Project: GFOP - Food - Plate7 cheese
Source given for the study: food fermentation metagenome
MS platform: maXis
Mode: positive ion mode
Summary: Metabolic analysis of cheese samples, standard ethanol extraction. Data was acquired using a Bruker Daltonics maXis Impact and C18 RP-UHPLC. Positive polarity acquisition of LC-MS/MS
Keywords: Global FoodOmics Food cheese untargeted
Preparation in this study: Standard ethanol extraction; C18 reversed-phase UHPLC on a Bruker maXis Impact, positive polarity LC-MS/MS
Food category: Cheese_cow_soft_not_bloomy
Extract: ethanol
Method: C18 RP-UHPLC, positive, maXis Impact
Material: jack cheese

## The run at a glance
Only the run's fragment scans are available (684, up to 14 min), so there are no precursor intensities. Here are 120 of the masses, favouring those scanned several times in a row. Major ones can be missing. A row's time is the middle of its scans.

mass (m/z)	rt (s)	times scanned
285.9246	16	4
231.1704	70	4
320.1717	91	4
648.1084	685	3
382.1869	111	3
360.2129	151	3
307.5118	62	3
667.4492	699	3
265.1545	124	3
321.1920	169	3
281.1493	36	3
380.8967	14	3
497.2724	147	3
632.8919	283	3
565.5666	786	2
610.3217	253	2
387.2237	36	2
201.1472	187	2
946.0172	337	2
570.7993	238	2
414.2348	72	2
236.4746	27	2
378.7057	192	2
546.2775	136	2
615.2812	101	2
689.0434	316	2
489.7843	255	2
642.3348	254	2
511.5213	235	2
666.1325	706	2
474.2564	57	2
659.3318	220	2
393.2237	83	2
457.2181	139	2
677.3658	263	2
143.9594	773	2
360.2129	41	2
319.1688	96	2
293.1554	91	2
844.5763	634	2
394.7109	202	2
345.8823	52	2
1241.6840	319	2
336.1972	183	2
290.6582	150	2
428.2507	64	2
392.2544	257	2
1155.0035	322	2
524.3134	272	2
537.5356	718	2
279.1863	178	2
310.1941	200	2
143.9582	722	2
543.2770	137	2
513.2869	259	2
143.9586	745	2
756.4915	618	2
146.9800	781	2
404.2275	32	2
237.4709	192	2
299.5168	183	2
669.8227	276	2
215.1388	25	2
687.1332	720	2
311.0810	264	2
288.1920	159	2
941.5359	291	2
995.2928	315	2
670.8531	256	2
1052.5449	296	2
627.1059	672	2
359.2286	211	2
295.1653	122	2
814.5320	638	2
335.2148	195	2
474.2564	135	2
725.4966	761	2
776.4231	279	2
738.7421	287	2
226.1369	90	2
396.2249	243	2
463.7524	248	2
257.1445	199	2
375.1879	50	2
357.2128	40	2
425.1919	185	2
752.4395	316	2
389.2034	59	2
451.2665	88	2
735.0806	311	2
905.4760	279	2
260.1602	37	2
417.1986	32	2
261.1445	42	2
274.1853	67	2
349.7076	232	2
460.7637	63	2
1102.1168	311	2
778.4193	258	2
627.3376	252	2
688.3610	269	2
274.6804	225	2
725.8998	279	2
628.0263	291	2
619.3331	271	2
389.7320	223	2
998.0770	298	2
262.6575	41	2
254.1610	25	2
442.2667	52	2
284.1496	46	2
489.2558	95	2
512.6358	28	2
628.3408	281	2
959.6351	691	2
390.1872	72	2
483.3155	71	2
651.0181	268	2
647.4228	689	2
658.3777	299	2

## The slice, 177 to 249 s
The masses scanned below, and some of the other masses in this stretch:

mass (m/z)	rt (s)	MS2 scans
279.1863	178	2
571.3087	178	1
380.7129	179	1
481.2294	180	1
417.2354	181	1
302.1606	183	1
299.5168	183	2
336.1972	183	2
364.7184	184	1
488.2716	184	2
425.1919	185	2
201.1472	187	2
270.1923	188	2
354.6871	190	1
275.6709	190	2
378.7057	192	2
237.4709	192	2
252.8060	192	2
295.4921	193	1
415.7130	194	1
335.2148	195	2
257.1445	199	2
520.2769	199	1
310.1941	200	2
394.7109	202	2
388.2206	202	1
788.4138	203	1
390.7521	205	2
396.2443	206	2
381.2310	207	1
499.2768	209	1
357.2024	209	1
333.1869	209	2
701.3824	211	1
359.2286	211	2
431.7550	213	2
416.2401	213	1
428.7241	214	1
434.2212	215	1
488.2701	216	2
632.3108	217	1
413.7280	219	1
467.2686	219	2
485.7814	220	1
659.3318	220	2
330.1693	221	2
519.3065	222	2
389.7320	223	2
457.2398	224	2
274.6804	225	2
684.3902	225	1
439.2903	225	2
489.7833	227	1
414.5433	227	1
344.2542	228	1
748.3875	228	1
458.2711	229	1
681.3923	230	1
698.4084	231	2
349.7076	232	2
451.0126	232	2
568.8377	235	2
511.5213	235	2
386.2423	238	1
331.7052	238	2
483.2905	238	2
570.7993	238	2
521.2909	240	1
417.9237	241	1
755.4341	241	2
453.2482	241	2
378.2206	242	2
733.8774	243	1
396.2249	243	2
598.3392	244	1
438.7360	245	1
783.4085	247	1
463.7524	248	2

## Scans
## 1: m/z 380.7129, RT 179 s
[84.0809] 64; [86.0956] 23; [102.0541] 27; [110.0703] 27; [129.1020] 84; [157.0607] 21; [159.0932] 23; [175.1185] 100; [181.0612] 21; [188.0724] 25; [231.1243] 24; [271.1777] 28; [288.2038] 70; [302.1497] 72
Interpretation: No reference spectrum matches. Formula: undetermined. Fragments with one fitting formula: 157.0607 C6H9N2O3+, 84.0809 C5H10N+. Possible markers: 84.0809 (lysine or pipecolate immonium).

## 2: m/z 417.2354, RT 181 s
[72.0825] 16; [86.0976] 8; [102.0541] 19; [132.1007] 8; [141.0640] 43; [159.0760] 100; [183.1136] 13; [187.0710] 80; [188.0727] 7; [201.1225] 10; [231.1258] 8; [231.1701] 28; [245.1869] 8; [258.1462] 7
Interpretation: C18H33N4O7+; most likely C18H32N4O7 as [M+H]+. No structure assigned.
Peak assignments:
102.0541 C4H8NO2+
159.0760 C6H11N2O3+
183.1136 C9H15N2O2+
187.0710 C7H11N2O4+
201.1225 C9H17N2O3+
231.1701 C11H23N2O3+
245.1869 C12H25N2O3+

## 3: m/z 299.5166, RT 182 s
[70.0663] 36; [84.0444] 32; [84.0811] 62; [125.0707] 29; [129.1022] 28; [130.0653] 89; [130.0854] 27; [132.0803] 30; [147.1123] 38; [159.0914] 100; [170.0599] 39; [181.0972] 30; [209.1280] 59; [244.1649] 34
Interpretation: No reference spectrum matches. Formula: undetermined. Fragments with one fitting formula: 84.0811 C5H10N+, 84.0444 C4H6NO+. Possible markers: 84.0811 (lysine or pipecolate immonium), 84.0444 (glutamate or glutamine fragment).

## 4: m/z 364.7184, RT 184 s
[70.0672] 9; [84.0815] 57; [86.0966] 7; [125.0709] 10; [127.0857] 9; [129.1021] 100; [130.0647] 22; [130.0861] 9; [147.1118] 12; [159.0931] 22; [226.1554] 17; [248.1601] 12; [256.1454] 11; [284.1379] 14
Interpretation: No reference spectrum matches. Formula: undetermined. Fragments with one fitting formula: 130.0861 C6H12NO2+, 130.0647 C9H8N+, 125.0709 C6H9N2O+, 86.0966 C5H12N+. Possible markers: 130.0647 (indole methylene).

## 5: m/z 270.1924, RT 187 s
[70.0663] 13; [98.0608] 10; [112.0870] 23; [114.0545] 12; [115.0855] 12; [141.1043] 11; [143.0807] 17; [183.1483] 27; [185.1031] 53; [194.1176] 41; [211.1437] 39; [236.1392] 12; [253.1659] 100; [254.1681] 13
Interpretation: Best ion formula, uncertain: C12H24N5O2+.
Peak assignments:
98.0608 C5H8NO+
112.0870 C5H10N3+
114.0545 C5H8NO2+
143.0807 C6H11N2O2+
183.1483 C10H19N2O+ (C2H5N3O lost)
185.1031 C7H13N4O2+ (C5H11N lost)
211.1437 C11H19N2O2+ (CH5N3 lost)
253.1659 C12H21N4O2+ (NH3 lost)

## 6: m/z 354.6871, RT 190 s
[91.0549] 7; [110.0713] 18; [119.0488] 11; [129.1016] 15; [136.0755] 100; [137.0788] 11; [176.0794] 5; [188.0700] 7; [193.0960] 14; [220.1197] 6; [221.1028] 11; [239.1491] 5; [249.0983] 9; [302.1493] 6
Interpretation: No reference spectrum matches. Formula: undetermined. Fragments with one fitting formula: 136.0755 C8H10NO+, 119.0488 C8H7O+, 110.0713 C5H8N3+. Possible markers: 136.0755 (tyrosine immonium), 110.0713 (histidine immonium).

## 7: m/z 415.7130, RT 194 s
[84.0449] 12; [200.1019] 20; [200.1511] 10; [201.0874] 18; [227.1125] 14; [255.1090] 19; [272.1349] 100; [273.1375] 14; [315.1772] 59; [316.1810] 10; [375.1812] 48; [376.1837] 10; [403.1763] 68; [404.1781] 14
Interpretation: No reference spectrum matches. Formula: undetermined.

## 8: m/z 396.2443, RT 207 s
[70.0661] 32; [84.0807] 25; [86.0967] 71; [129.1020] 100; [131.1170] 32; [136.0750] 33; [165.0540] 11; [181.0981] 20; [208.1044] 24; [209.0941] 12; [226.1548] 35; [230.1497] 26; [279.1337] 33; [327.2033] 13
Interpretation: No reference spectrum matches. Formula: undetermined. Fragments with one fitting formula: 86.0967 C5H12N+, 84.0807 C5H10N+. Possible markers: 86.0967 (leucine or isoleucine immonium), 84.0807 (lysine or pipecolate immonium).

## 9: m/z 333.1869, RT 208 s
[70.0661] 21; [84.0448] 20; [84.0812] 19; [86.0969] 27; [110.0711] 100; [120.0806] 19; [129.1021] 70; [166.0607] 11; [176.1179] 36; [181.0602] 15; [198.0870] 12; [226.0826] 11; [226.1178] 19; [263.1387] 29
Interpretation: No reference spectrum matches. Formula: undetermined. Fragments with one fitting formula: 120.0806 C8H10N+, 110.0711 C5H8N3+, 86.0969 C5H12N+, 84.0448 C4H6NO+. Possible markers: 120.0806 (phenylalanine immonium), 110.0711 (histidine immonium), 86.0969 (leucine or isoleucine immonium).

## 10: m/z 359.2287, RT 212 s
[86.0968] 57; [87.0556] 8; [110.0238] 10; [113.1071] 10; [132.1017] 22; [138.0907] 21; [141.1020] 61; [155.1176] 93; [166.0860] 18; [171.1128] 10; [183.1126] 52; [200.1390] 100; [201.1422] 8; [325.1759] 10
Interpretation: C16H31N4O5+; most likely C16H30N4O5 as [M+H]+. No structure assigned. Likely class: Polypeptides.
Peak assignments:
86.0968 C5H12N+
87.0556 C3H7N2O+
110.0238 C5H4NO2+
113.1071 C6H13N2+
132.1017 C6H14NO2+
138.0907 C8H12NO+
141.1020 C7H13N2O+
155.1176 C8H15N2O+
166.0860 C9H12NO2+
171.1128 C8H15N2O2+
183.1126 C9H15N2O2+
200.1390 C9H18N3O2+

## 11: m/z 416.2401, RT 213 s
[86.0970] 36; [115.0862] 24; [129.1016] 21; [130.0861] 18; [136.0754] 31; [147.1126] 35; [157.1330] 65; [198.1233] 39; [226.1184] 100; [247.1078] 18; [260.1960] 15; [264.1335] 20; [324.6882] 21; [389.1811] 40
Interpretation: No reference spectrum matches. Formula: undetermined. Fragments with one fitting formula: 147.1126 C6H15N2O2+, 136.0754 C8H10NO+, 130.0861 C6H12NO2+, 115.0862 C5H11N2O+. Possible markers: 136.0754 (tyrosine immonium).

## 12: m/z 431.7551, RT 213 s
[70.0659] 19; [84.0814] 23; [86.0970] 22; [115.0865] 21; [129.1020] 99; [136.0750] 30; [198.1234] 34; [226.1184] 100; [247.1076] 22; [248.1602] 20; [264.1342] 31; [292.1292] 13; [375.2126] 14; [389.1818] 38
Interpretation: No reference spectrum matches. Formula: undetermined. Fragments with one fitting formula: 115.0865 C5H11N2O+.

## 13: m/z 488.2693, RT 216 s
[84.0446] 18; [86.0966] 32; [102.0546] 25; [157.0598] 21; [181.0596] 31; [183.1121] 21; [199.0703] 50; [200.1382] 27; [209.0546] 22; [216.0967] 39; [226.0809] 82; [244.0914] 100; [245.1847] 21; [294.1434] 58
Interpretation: C21H38N5O8+; most likely C21H37N5O8 as [M+H]+. No structure assigned.

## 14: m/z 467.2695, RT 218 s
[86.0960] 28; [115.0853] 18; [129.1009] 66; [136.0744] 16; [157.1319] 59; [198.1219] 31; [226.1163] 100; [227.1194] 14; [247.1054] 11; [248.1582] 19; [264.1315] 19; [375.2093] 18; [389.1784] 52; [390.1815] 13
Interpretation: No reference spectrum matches. Formula: undetermined. Fragments with one fitting formula: 86.0960 C5H12N+. Possible markers: 86.0960 (leucine or isoleucine immonium).

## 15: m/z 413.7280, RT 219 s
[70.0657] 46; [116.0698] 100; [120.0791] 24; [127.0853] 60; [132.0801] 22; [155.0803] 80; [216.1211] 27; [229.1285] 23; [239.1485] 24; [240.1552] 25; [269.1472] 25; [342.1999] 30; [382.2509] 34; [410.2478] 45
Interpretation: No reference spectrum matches. Formula: undetermined.

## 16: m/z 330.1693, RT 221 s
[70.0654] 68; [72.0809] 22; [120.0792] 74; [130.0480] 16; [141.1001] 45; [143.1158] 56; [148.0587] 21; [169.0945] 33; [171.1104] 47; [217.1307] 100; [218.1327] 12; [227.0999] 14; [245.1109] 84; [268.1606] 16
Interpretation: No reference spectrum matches. Formula: undetermined. Fragments with one fitting formula: 72.0809 C4H10N+, 70.0654 C4H8N+. Possible markers: 70.0654 (proline immonium).

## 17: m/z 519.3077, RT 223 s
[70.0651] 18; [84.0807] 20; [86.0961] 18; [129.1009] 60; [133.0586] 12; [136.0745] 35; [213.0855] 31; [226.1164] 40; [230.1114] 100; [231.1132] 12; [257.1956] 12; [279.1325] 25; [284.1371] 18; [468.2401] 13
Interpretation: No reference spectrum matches. Formula: undetermined. Fragments with one fitting formula: 86.0961 C5H12N+, 84.0807 C5H10N+, 70.0651 C4H8N+. Possible markers: 86.0961 (leucine or isoleucine immonium), 84.0807 (lysine or pipecolate immonium), 70.0651 (proline immonium).

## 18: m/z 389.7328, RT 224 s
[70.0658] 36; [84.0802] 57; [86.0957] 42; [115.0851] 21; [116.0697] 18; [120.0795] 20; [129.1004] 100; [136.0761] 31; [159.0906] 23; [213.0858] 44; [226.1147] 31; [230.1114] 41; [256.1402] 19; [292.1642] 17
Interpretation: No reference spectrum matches. Formula: undetermined. Fragments with one fitting formula: 136.0761 C8H10NO+. Possible markers: 136.0761 (tyrosine immonium).

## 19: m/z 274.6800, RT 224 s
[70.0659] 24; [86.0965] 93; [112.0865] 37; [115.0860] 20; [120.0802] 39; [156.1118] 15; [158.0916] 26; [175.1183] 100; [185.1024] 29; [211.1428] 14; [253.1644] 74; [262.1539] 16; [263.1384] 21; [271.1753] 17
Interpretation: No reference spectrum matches. Formula: undetermined.

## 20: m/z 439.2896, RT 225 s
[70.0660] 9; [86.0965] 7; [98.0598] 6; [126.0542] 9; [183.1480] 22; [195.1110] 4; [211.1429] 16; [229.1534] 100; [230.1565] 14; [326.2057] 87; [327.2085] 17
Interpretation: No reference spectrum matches. Formula: undetermined. Fragments with one fitting formula: 98.0598 C5H8NO+, 86.0965 C5H12N+.

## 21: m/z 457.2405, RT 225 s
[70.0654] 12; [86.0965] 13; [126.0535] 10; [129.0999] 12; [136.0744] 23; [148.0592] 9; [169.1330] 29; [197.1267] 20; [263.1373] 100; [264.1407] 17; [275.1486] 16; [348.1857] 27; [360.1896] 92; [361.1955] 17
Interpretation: Best ion formula, uncertain: C19H33N6O7+. The call may need more than this one scan.
Peak assignments:
70.0654 C4H8N+
86.0965 C5H12N+
126.0535 C4H6N4O+•
136.0744 C6H8N4+•
169.1330 C9H17N2O+
197.1267 C8H15N5O+•
263.1373 C12H17N5O2+•
275.1486 C13H23O6+

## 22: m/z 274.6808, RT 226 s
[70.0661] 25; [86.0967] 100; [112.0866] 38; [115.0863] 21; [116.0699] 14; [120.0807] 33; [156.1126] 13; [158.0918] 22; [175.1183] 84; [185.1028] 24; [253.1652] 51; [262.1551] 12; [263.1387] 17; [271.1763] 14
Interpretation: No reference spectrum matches. Formula: undetermined.

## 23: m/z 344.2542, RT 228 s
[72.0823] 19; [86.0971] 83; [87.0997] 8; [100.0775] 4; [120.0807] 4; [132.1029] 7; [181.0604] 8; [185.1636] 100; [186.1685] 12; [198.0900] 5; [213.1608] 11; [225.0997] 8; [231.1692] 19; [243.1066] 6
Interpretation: Composition C17H34N3O4+; not identified further. This scan alone may not settle the call.

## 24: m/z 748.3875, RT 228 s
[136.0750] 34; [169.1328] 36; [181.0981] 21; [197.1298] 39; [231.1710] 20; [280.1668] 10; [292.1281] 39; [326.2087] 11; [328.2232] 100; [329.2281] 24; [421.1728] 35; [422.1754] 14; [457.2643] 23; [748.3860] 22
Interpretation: [M+H]+ of C35H53N7O11; a weak lead is CC(C)CC(NC(=O)C(NC(=O)C1CCCN1C(=O)C(CCC(=O)O)NC(=O)C(CCC(N)=O)NC(=O)C(N)Cc1ccc(O)cc1)C(C)C)C(=O)O or something close to it. Likely class: Carboxylic acids and derivatives.
Peak assignments:
136.0750 C8H10NO+
169.1328 C9H17N2O+
231.1710 C11H23N2O3+
280.1668 C16H24O4+•
292.1281 C12H16N6O3+•
326.2087 C17H24N7+
328.2232 C16H30N3O4+
748.3860 C35H54N7O11+ precursor

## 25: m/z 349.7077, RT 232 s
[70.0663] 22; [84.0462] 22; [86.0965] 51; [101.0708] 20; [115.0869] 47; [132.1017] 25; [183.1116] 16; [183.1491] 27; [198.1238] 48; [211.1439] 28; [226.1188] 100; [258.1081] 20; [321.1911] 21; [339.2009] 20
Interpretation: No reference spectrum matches. Formula: undetermined. Fragments with one fitting formula: 132.1017 C6H14NO2+, 115.0869 C5H11N2O+, 101.0708 C4H9N2O+, 86.0965 C5H12N+. Possible markers: 86.0965 (leucine or isoleucine immonium).

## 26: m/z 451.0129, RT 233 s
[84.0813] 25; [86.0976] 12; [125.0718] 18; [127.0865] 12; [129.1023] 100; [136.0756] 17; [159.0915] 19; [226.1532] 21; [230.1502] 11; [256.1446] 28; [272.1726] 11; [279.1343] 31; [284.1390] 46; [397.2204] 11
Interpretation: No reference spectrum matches. Formula: undetermined. Fragments with one fitting formula: 159.0915 C10H11N2+, 136.0756 C8H10NO+, 127.0865 C6H11N2O+. Possible markers: 159.0915 (tryptophan immonium), 136.0756 (tyrosine immonium).

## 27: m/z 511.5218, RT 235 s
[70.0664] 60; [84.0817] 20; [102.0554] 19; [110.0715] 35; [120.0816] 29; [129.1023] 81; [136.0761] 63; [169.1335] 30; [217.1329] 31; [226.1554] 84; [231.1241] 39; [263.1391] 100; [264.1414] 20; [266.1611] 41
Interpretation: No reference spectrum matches. Formula: undetermined. Fragments with one fitting formula: 169.1335 C9H17N2O+, 136.0761 C8H10NO+, 110.0715 C5H8N3+. Possible markers: 136.0761 (tyrosine immonium), 110.0715 (histidine immonium).

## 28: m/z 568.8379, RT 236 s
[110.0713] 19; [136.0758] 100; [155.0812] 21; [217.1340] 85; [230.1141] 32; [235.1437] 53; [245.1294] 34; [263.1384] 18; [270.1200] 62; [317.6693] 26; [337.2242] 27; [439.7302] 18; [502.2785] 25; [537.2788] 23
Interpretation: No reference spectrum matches. Formula: undetermined. Fragments with one fitting formula: 155.0812 C7H11N2O2+, 136.0758 C8H10NO+, 110.0713 C5H8N3+. Possible markers: 136.0758 (tyrosine immonium), 110.0713 (histidine immonium).

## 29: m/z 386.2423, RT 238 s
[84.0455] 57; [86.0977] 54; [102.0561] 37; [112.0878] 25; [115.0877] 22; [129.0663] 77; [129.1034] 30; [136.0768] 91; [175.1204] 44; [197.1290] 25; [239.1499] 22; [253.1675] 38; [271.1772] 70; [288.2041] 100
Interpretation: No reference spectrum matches. Formula: undetermined.

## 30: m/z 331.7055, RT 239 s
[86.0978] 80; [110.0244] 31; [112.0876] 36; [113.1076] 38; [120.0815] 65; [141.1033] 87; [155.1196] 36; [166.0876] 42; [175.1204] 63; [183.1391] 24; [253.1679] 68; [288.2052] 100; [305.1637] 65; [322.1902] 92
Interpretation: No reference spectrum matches. Formula: undetermined. Fragments with one fitting formula: 113.1076 C6H13N2+.

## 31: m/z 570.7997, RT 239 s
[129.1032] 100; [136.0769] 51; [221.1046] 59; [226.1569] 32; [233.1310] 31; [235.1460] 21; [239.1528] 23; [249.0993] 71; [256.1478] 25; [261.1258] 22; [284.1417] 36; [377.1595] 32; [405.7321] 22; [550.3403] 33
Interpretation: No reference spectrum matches. Formula: undetermined.

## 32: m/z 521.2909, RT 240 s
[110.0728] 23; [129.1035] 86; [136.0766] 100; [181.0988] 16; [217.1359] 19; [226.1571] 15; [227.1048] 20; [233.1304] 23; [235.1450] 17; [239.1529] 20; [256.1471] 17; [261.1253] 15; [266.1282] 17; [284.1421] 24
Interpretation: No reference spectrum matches. Formula: undetermined.

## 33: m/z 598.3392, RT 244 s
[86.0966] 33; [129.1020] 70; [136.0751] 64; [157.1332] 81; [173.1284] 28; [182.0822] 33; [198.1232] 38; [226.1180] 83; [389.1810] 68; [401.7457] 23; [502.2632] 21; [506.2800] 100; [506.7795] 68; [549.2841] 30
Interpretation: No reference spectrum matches. Formula: undetermined. Fragments with one fitting formula: 173.1284 C8H17N2O2+, 157.1332 C8H17N2O+, 86.0966 C5H12N+. Possible markers: 86.0966 (leucine or isoleucine immonium).

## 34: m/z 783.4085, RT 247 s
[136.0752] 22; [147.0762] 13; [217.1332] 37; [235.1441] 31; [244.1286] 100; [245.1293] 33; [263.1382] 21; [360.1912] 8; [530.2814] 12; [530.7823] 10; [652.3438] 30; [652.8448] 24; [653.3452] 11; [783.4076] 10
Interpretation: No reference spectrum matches. Formula: undetermined. Fragments with one fitting formula: 147.0762 C5H11N2O3+, 136.0752 C8H10NO+. Possible markers: 136.0752 (tyrosine immonium).

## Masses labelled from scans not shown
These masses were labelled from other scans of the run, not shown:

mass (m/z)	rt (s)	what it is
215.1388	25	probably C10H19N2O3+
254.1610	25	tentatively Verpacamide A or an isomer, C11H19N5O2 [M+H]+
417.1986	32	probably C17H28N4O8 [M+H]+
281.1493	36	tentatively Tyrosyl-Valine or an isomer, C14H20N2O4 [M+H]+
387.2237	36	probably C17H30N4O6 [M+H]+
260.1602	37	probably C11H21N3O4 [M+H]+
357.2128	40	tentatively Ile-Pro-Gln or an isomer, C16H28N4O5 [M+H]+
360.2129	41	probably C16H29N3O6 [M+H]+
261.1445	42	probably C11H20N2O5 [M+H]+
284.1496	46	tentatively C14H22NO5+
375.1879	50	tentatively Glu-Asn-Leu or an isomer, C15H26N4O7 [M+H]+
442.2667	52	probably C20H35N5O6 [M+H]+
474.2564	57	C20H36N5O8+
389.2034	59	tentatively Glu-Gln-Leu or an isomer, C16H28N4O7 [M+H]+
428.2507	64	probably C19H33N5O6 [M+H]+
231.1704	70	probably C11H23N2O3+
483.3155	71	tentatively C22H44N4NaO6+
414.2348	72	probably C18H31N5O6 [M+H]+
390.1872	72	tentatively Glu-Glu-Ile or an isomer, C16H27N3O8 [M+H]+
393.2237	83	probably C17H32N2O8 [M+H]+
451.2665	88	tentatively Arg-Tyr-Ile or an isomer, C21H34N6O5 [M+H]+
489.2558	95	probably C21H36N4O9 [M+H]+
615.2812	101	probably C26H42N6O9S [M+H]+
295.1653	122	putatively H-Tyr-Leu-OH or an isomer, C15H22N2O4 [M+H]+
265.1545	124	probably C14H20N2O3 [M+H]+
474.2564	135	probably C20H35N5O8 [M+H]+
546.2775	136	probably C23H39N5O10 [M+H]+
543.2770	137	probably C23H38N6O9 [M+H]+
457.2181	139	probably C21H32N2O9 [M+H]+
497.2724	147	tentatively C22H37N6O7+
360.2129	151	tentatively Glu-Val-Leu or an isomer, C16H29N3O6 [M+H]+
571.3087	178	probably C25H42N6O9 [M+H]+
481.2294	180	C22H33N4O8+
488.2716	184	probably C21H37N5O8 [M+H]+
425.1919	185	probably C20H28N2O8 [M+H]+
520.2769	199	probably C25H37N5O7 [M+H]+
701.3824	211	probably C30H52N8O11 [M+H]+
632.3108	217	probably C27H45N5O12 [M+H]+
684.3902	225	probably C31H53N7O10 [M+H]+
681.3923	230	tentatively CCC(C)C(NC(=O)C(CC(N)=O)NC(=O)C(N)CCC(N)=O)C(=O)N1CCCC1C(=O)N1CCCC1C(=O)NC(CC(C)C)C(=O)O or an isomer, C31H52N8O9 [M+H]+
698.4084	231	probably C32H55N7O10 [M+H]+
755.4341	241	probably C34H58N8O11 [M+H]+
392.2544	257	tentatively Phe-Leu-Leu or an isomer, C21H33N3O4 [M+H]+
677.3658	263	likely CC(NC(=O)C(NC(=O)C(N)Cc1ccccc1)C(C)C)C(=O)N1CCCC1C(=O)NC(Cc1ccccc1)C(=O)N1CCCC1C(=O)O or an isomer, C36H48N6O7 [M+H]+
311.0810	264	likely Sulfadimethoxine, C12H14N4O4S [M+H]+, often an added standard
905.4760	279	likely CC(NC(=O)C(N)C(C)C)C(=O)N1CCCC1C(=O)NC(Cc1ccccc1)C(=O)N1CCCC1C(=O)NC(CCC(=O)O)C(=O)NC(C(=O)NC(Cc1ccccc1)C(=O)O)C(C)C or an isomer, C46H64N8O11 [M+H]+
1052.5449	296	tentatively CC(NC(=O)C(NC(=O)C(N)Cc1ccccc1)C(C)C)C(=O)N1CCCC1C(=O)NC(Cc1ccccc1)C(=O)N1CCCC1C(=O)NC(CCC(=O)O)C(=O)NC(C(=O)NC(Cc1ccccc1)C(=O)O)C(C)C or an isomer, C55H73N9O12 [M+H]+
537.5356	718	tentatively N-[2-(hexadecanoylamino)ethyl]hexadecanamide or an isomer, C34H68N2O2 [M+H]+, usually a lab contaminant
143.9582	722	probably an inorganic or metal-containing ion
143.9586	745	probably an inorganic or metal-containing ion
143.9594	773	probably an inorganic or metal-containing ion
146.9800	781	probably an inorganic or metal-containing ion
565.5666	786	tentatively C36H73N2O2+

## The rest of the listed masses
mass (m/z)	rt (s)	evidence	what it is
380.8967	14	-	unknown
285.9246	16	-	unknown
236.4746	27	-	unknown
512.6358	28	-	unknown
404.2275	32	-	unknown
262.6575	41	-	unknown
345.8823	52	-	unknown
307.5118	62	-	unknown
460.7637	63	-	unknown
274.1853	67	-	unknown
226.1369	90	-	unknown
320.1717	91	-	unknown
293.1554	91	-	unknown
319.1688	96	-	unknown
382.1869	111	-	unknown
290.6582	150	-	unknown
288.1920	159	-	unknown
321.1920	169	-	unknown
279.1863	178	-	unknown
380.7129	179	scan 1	unknown
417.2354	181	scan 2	probably C18H32N4O7 [M+H]+
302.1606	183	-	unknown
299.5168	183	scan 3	unknown
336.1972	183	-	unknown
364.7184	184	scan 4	unknown
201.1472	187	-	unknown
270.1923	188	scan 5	tentatively C12H24N5O2+
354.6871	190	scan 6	unknown
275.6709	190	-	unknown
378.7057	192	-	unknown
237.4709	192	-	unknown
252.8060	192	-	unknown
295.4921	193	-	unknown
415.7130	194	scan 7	unknown
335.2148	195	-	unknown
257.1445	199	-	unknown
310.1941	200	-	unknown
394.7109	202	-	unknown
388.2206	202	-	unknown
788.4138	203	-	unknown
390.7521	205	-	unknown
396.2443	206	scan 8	unknown
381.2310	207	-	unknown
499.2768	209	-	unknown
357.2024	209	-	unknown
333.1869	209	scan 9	unknown
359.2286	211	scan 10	probably C16H30N4O5 [M+H]+
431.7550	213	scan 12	unknown
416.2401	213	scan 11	unknown
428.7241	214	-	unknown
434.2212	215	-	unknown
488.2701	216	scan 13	probably C21H37N5O8 [M+H]+
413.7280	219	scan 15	unknown
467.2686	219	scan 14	unknown
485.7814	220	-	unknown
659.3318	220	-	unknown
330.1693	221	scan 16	unknown
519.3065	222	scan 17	unknown
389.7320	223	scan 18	unknown
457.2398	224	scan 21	tentatively C19H33N6O7+
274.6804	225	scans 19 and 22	unknown
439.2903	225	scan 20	unknown
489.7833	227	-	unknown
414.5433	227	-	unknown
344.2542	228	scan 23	probably C17H34N3O4+
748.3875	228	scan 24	tentatively CC(C)CC(NC(=O)C(NC(=O)C1CCCN1C(=O)C(CCC(=O)O)NC(=O)C(CCC(N)=O)NC(=O)C(N)Cc1ccc(O)cc1)C(C)C)C(=O)O or an isomer, C35H53N7O11 [M+H]+
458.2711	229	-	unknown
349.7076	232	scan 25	unknown
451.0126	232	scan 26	unknown
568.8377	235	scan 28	unknown
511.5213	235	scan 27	unknown
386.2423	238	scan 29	unknown
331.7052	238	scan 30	unknown
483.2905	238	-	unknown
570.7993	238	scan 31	unknown
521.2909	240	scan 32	unknown
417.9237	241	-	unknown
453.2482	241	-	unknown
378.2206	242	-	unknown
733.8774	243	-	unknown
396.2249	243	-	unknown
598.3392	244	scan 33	unknown
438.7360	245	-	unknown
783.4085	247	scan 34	unknown
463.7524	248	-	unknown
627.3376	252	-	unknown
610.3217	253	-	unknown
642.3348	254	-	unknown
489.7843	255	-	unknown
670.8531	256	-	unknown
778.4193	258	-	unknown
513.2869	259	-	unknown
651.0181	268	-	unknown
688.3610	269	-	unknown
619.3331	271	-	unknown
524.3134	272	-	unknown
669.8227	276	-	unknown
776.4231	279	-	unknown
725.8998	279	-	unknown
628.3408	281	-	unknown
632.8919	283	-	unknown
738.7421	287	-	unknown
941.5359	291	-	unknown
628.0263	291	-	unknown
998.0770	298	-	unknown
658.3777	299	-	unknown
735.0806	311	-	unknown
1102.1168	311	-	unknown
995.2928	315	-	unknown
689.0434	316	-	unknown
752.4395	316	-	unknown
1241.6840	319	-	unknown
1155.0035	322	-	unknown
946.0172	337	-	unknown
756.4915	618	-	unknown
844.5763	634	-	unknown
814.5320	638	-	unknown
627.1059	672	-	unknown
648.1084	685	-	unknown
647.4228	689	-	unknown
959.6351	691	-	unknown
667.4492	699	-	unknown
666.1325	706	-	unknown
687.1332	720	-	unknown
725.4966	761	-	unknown